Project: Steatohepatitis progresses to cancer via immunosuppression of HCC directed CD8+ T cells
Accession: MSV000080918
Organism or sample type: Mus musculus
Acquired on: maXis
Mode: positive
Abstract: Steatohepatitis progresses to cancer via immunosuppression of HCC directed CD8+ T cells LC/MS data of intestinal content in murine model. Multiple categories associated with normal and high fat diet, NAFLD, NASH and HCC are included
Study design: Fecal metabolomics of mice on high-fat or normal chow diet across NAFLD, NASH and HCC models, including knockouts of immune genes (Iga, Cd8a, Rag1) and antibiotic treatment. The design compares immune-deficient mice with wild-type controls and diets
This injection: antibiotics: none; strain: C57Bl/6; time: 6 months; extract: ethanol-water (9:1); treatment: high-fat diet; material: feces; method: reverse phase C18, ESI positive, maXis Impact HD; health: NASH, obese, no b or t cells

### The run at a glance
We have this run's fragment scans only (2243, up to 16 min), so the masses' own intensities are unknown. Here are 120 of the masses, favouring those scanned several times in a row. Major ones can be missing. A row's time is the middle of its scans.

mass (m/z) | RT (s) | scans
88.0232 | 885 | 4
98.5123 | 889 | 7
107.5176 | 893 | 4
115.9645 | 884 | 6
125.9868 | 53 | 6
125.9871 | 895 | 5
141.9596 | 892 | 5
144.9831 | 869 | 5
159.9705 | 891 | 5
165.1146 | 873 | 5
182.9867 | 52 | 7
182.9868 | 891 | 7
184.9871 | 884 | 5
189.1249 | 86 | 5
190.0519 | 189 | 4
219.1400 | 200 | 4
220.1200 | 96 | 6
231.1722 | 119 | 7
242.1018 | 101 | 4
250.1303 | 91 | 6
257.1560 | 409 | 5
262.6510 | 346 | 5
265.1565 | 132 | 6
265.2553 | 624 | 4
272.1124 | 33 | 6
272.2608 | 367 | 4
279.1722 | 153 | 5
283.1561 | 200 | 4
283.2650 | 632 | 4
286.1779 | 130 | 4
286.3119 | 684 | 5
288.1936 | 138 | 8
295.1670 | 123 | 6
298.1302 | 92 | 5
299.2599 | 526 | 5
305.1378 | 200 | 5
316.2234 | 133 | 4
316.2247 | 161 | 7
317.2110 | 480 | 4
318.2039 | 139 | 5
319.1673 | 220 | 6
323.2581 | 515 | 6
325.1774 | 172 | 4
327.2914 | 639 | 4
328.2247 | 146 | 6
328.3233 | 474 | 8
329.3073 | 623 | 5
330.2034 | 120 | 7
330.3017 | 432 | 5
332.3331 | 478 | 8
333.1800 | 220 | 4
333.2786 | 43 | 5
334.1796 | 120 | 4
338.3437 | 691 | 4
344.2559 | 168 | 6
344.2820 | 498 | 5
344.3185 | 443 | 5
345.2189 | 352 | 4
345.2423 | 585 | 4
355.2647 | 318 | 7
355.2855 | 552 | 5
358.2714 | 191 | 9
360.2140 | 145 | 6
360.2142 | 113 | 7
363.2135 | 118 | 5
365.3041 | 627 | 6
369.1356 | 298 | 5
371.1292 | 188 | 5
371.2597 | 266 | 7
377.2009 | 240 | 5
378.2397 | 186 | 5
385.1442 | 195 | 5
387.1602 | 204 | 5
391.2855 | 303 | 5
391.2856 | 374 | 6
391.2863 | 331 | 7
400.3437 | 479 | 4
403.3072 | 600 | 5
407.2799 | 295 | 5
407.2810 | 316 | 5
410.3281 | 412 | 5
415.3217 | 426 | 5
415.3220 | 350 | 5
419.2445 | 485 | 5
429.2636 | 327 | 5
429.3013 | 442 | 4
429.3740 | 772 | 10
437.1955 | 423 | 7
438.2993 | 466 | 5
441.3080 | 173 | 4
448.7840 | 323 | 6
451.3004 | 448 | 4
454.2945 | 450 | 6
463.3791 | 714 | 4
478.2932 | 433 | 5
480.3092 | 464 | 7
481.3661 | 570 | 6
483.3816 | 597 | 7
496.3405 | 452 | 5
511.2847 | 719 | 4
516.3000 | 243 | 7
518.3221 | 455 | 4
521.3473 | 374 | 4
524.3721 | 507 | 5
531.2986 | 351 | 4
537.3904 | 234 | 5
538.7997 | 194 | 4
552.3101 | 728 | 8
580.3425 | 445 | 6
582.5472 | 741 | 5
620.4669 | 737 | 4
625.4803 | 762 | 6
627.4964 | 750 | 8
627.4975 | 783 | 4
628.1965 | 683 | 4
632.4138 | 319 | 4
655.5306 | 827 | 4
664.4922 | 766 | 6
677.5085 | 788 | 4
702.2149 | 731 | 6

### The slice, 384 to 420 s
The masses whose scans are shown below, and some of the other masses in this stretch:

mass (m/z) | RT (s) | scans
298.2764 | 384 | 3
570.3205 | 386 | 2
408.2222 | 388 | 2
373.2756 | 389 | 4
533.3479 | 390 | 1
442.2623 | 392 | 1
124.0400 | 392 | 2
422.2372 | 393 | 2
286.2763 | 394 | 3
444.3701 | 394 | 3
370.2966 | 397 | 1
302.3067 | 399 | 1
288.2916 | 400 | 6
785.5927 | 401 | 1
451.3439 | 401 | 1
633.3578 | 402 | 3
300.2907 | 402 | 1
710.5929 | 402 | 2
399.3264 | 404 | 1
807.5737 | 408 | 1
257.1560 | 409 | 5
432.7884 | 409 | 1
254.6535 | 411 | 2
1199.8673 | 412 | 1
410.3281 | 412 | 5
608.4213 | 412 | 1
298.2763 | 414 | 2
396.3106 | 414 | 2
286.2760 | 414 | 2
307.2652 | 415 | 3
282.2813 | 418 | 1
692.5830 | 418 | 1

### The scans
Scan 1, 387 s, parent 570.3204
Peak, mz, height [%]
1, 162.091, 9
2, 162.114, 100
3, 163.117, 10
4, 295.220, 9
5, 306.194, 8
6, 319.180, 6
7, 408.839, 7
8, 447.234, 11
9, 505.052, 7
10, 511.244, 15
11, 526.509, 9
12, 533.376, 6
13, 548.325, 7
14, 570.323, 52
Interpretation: Neutral losses: C3H9N to 511.244.

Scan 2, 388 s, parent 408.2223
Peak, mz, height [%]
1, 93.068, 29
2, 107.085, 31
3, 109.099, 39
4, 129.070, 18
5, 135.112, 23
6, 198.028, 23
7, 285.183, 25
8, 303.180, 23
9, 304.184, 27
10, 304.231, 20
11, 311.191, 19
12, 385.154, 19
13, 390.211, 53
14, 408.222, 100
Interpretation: Neutral losses: H2O to 390.211. Small ions: 129.070 C10H9+.

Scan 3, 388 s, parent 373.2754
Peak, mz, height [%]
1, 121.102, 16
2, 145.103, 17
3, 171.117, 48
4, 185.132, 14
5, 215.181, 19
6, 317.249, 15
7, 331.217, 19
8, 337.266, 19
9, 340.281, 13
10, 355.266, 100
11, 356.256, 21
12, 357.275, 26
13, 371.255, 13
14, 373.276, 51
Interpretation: Best ion formula, uncertain: C24H37O3+.
Peak formulas, by exact mass: 121.102: C9H13+; 171.117: C13H15+; 185.132: C14H17+ (loss of C10H20O3); 215.181: C16H23+ (loss of C8H14O3); 317.249: C21H33O2+ (loss of C3H4O); 355.266: C24H35O2+ (loss of H2O); 373.276: C24H37O3+ precursor

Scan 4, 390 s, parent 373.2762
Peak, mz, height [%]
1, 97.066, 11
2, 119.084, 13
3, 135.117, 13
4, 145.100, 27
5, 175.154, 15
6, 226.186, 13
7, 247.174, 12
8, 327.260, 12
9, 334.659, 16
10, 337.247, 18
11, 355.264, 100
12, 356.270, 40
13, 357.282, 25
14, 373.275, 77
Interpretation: Best ion formula, uncertain: C24H37O3+.
Peak formulas, by exact mass: 97.066: C6H9O+; 119.084: C9H11+; 135.117: C10H15+; 145.100: C11H13+; 355.264: C24H35O2+ (loss of H2O); 373.275: C24H37O3+ precursor

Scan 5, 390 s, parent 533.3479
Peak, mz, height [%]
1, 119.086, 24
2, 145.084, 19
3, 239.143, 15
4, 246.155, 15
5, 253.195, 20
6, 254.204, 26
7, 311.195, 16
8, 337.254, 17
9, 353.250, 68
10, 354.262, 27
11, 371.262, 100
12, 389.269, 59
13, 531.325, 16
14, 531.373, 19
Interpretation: Best ion formula, uncertain: C31H49O7+. Some main peaks are unassigned, so the spectrum may be mixed.

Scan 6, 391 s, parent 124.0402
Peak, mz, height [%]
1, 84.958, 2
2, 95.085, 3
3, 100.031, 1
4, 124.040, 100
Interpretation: Best ion formula, uncertain: C6H6NO2+.

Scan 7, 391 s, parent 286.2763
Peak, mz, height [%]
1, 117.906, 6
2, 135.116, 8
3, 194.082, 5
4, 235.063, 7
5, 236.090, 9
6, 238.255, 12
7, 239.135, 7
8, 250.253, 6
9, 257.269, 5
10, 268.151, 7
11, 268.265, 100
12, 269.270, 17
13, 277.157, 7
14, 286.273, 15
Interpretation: [M+H]+ of C17H35NO2; a weak lead is 1-aminoheptadec-3-ene-1,2-diol, CCCCCCCCCCCCCC=CC(O)C(N)O or something close to it.
Peak formulas, by exact mass: 135.116: C10H15+; 238.255: C16H32N+ (loss of CH4O2); 250.253: C17H32N+ (loss of 2 H2O); 268.265: C17H34NO+ (loss of H2O); 286.273: C17H36NO2+ precursor

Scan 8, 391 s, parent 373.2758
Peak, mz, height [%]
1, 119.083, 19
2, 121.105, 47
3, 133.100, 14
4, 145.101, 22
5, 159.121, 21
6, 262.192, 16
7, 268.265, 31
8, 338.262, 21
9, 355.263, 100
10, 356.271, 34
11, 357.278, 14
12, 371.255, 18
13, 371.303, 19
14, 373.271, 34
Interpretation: Best ion formula, uncertain: C24H37O3+.

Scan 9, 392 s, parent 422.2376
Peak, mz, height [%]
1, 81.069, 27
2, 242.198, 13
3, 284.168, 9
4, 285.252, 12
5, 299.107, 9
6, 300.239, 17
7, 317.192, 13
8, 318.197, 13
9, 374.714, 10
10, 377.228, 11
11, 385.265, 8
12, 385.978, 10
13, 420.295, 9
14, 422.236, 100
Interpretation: Best ion formula, uncertain: C23H36NO4S+. A better scan would help confirm this.

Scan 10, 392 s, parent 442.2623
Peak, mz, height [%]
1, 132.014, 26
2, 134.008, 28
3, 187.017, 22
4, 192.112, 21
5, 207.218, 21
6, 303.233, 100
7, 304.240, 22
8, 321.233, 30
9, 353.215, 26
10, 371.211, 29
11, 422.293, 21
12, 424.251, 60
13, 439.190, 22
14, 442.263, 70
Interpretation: Neutral losses: H2O to 424.251.

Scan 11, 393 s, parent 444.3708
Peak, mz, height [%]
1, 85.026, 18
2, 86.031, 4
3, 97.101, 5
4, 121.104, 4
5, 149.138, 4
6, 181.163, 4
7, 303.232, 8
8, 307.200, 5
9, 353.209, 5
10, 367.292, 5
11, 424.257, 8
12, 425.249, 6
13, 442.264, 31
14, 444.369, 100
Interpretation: Best ion formula, uncertain: C25H50NO5+. A better scan would help confirm this.

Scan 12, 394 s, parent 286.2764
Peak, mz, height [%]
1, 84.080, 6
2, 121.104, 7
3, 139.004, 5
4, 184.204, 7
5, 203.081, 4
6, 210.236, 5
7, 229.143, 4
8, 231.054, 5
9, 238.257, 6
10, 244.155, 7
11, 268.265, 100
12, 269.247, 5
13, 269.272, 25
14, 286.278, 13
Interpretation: Ion C17H36NO2+, likely [M+H]+ of C17H35NO2; structure open.
Peak formulas, by exact mass: 84.080: C5H10N+; 184.204: C12H26N+ (loss of C5H10O2); 268.265: C17H34NO+ (loss of H2O); 269.247: C17H33O2+ (loss of NH3)

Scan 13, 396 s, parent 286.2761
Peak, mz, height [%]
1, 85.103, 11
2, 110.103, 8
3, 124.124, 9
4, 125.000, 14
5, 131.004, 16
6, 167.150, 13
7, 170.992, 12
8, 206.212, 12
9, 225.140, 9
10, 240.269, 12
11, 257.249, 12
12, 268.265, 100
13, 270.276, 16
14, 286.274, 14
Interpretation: Best ion formula, uncertain: C17H36NO2+.
Peak formulas, by exact mass: 240.269: C16H34N+ (loss of CH2O2); 257.249: C16H33O2+ (loss of CH3N); 268.265: C17H34NO+ (loss of H2O); 286.274: C17H36NO2+ precursor

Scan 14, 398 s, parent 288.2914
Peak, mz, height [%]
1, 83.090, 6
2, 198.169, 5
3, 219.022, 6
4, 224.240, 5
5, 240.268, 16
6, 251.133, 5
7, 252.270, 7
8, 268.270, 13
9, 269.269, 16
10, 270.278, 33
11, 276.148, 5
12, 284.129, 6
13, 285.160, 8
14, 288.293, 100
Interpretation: Best ion formula, uncertain: C17H38NO2+.

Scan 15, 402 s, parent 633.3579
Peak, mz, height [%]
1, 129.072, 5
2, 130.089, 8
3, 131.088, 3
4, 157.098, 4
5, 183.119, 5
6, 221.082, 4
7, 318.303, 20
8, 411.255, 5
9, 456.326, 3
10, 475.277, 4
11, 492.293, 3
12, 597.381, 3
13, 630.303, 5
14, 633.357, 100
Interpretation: Neutral losses: HCl to 597.381.

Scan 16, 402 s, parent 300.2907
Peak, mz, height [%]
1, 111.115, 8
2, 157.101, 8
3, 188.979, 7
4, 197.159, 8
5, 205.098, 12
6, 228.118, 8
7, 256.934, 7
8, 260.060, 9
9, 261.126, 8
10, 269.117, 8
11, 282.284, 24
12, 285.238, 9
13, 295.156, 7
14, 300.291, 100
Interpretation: Best ion formula, uncertain: C18H38NO2+.

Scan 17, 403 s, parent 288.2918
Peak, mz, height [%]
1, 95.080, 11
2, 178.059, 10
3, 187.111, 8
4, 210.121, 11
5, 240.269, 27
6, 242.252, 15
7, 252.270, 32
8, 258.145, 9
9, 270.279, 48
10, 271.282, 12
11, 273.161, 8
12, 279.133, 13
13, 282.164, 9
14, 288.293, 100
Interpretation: Best ion formula, uncertain: C17H38NO2+.

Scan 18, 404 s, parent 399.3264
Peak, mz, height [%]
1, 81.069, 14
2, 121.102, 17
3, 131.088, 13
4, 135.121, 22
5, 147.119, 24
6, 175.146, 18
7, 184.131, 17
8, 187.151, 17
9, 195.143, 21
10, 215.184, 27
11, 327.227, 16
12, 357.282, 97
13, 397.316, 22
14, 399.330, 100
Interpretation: Best ion formula, uncertain: C27H43O2+.

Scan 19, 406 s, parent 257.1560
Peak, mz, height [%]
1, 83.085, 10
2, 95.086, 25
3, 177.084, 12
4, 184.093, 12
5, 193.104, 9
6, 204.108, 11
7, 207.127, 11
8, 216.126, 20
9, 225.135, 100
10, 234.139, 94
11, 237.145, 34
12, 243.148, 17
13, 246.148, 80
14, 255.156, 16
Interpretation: Small ions: 95.086 C7H11+, 83.085 C6H11+.

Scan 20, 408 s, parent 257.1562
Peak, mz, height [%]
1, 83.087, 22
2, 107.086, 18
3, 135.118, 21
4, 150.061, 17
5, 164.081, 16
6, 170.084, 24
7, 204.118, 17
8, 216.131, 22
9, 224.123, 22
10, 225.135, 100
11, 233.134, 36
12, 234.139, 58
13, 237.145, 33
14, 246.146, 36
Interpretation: Small ions: 135.118 C10H15+, 107.086 C8H11+, 83.087 C6H11+.

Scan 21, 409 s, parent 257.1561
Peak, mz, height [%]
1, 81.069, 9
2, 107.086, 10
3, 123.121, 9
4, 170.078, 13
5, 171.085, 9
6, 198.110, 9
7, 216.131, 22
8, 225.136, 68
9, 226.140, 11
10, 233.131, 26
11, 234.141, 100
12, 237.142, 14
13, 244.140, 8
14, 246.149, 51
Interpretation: Small ions: 107.086 C8H11+.

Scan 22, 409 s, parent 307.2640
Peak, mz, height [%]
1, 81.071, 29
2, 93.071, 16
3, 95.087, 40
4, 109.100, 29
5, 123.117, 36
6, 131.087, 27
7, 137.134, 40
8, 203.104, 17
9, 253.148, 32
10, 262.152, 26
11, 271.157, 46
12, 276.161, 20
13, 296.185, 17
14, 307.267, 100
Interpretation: Small ions: 137.134 C10H17+, 95.087 C7H11+, 93.071 C7H9+, 81.071 C6H9+.

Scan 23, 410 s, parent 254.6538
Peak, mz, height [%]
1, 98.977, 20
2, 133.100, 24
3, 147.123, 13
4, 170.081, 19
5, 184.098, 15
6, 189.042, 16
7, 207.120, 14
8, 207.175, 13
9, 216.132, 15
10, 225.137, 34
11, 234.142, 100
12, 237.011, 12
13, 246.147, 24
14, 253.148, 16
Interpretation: No annotation.

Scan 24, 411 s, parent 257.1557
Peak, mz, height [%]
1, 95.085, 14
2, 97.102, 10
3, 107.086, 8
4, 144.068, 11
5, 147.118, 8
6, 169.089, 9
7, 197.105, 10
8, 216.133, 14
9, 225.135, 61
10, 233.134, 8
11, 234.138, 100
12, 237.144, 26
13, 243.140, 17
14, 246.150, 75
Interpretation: Small ions: 107.086 C8H11+, 97.102 C7H13+.

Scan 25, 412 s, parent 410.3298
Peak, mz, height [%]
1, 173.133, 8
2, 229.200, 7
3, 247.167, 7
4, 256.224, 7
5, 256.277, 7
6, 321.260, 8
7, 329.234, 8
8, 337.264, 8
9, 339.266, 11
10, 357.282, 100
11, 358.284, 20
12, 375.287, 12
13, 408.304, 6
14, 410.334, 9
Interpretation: Best ion formula, uncertain: C24H44NO4+. Likely class: Steroids and steroid derivatives.
Peak formulas, by exact mass: 173.133: C13H17+; 321.260: C24H33+; 339.266: C24H35O+; 357.282: C24H37O2+ (loss of 2 H2O + NH3); 375.287: C24H39O3+ (loss of H2O + NH3)

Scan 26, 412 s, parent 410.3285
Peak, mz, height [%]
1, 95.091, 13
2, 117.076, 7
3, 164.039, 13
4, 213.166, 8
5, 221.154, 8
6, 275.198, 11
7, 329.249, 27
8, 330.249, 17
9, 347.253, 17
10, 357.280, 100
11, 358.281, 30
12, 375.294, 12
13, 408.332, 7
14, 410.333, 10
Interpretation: Best ion formula, uncertain: C24H44NO4+. Likely class: Steroids and steroid derivatives.
Peak formulas, by exact mass: 213.166: C16H21+; 221.154: C14H21O2+ (loss of C10H23NO2); 329.249: C22H33O2+; 357.280: C24H37O2+ (loss of 2 H2O + NH3)
Candidates for C24H40O4 [M+NH4]+, with the chance of each: Hyodeoxycholic acid, CC(CCC(=O)O)C1CCC2C3CC(O)C4CC(O)CCC4(C)C3CCC12C (0.06); CC(CC(O)C(=O)O)C1CCC2C3CCC4CC(O)CCC4(C)C3CCC12C (0.03); ChenoDeoxyCholic acid, CC(CCC(=O)O)C1CCC2C3C(O)CC4CC(O)CCC4(C)C3CCC12C (0.03); not listed (0.88)

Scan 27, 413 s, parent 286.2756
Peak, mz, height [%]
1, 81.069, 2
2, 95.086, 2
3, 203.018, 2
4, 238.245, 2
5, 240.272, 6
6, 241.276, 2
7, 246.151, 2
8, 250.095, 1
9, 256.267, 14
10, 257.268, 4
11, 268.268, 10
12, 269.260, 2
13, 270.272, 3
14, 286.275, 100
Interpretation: Best ion formula, uncertain: C17H36NO2+.

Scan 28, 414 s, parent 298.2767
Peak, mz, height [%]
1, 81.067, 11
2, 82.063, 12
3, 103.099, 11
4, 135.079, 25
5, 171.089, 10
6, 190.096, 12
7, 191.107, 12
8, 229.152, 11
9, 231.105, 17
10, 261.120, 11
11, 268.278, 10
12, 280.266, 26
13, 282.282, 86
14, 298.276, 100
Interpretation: The ion is C18H36NO2+. A better scan would help confirm this.

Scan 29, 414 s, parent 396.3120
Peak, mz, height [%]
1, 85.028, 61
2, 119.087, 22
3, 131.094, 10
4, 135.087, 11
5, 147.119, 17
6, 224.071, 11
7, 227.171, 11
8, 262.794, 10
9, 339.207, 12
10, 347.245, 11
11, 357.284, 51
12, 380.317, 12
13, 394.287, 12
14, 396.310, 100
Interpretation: Best ion formula, uncertain: C23H42NO4+.

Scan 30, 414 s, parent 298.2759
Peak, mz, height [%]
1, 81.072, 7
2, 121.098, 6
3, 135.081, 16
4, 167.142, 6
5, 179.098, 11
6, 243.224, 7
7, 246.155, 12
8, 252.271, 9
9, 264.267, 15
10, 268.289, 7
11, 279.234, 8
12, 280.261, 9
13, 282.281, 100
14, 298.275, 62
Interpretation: Best ion formula, uncertain: C18H36NO2+.

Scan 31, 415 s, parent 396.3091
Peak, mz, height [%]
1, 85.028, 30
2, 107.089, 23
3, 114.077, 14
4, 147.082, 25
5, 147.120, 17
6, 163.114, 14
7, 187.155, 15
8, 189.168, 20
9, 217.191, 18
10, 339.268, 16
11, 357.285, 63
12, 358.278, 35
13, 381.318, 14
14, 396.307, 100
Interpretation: Best ion formula, uncertain: C23H42NO4+. A better scan would help confirm this.

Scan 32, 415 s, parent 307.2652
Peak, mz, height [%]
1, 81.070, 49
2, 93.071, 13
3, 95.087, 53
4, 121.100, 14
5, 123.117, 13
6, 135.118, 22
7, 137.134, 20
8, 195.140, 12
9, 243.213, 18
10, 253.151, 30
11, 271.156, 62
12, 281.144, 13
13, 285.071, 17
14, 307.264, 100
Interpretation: Best ion formula, uncertain: C20H35O2+.

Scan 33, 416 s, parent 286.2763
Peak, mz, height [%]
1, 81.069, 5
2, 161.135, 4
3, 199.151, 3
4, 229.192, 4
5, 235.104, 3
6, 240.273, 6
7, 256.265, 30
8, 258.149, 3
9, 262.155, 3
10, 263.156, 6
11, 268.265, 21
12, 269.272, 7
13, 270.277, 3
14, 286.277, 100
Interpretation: Best ion formula, uncertain: C17H36NO2+.
Peak formulas, by exact mass: 81.069: C6H9+; 256.265: C16H34NO+ (loss of CH2O); 268.265: C17H34NO+ (loss of H2O); 286.277: C17H36NO2+ precursor

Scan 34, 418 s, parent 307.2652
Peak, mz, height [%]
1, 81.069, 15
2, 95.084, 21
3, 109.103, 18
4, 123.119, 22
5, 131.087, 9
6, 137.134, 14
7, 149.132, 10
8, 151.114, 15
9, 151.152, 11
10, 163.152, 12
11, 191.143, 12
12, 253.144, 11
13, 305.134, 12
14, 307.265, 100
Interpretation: Best ion formula, uncertain: C20H35O2+.

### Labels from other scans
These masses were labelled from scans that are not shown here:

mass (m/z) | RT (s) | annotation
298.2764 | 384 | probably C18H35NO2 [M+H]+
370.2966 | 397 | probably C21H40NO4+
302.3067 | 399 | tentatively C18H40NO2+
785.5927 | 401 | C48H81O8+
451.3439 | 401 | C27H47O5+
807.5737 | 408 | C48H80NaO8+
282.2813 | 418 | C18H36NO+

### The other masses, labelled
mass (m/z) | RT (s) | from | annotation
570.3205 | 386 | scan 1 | no label
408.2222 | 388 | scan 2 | no label
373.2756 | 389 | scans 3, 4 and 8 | tentatively C24H37O3+
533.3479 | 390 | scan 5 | tentatively C31H49O7+ (the spectrum may be mixed)
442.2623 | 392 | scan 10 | no label
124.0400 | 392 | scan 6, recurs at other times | tentatively C6H6NO2+ (perhaps background, or a peak's tail)
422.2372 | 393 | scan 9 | tentatively C23H36NO4S+
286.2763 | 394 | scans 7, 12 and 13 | tentatively 1-aminoheptadec-3-ene-1,2-diol or an isomer, C17H35NO2 [M+H]+
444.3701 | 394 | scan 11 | tentatively C25H50NO5+
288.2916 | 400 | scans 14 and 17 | tentatively C17H38NO2+
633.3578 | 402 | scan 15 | no label
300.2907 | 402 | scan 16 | tentatively C18H38NO2+
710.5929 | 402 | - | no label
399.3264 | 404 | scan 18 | tentatively C27H43O2+
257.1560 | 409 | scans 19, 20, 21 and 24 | no label
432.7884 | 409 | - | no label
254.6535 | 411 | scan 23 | no label
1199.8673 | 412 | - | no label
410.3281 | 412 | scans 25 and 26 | tentatively C24H44NO4+
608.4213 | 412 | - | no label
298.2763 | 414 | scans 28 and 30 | probably C18H36NO2+
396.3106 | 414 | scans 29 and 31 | tentatively C23H42NO4+
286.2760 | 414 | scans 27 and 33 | tentatively C17H36NO2+
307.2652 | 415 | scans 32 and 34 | tentatively C20H35O2+
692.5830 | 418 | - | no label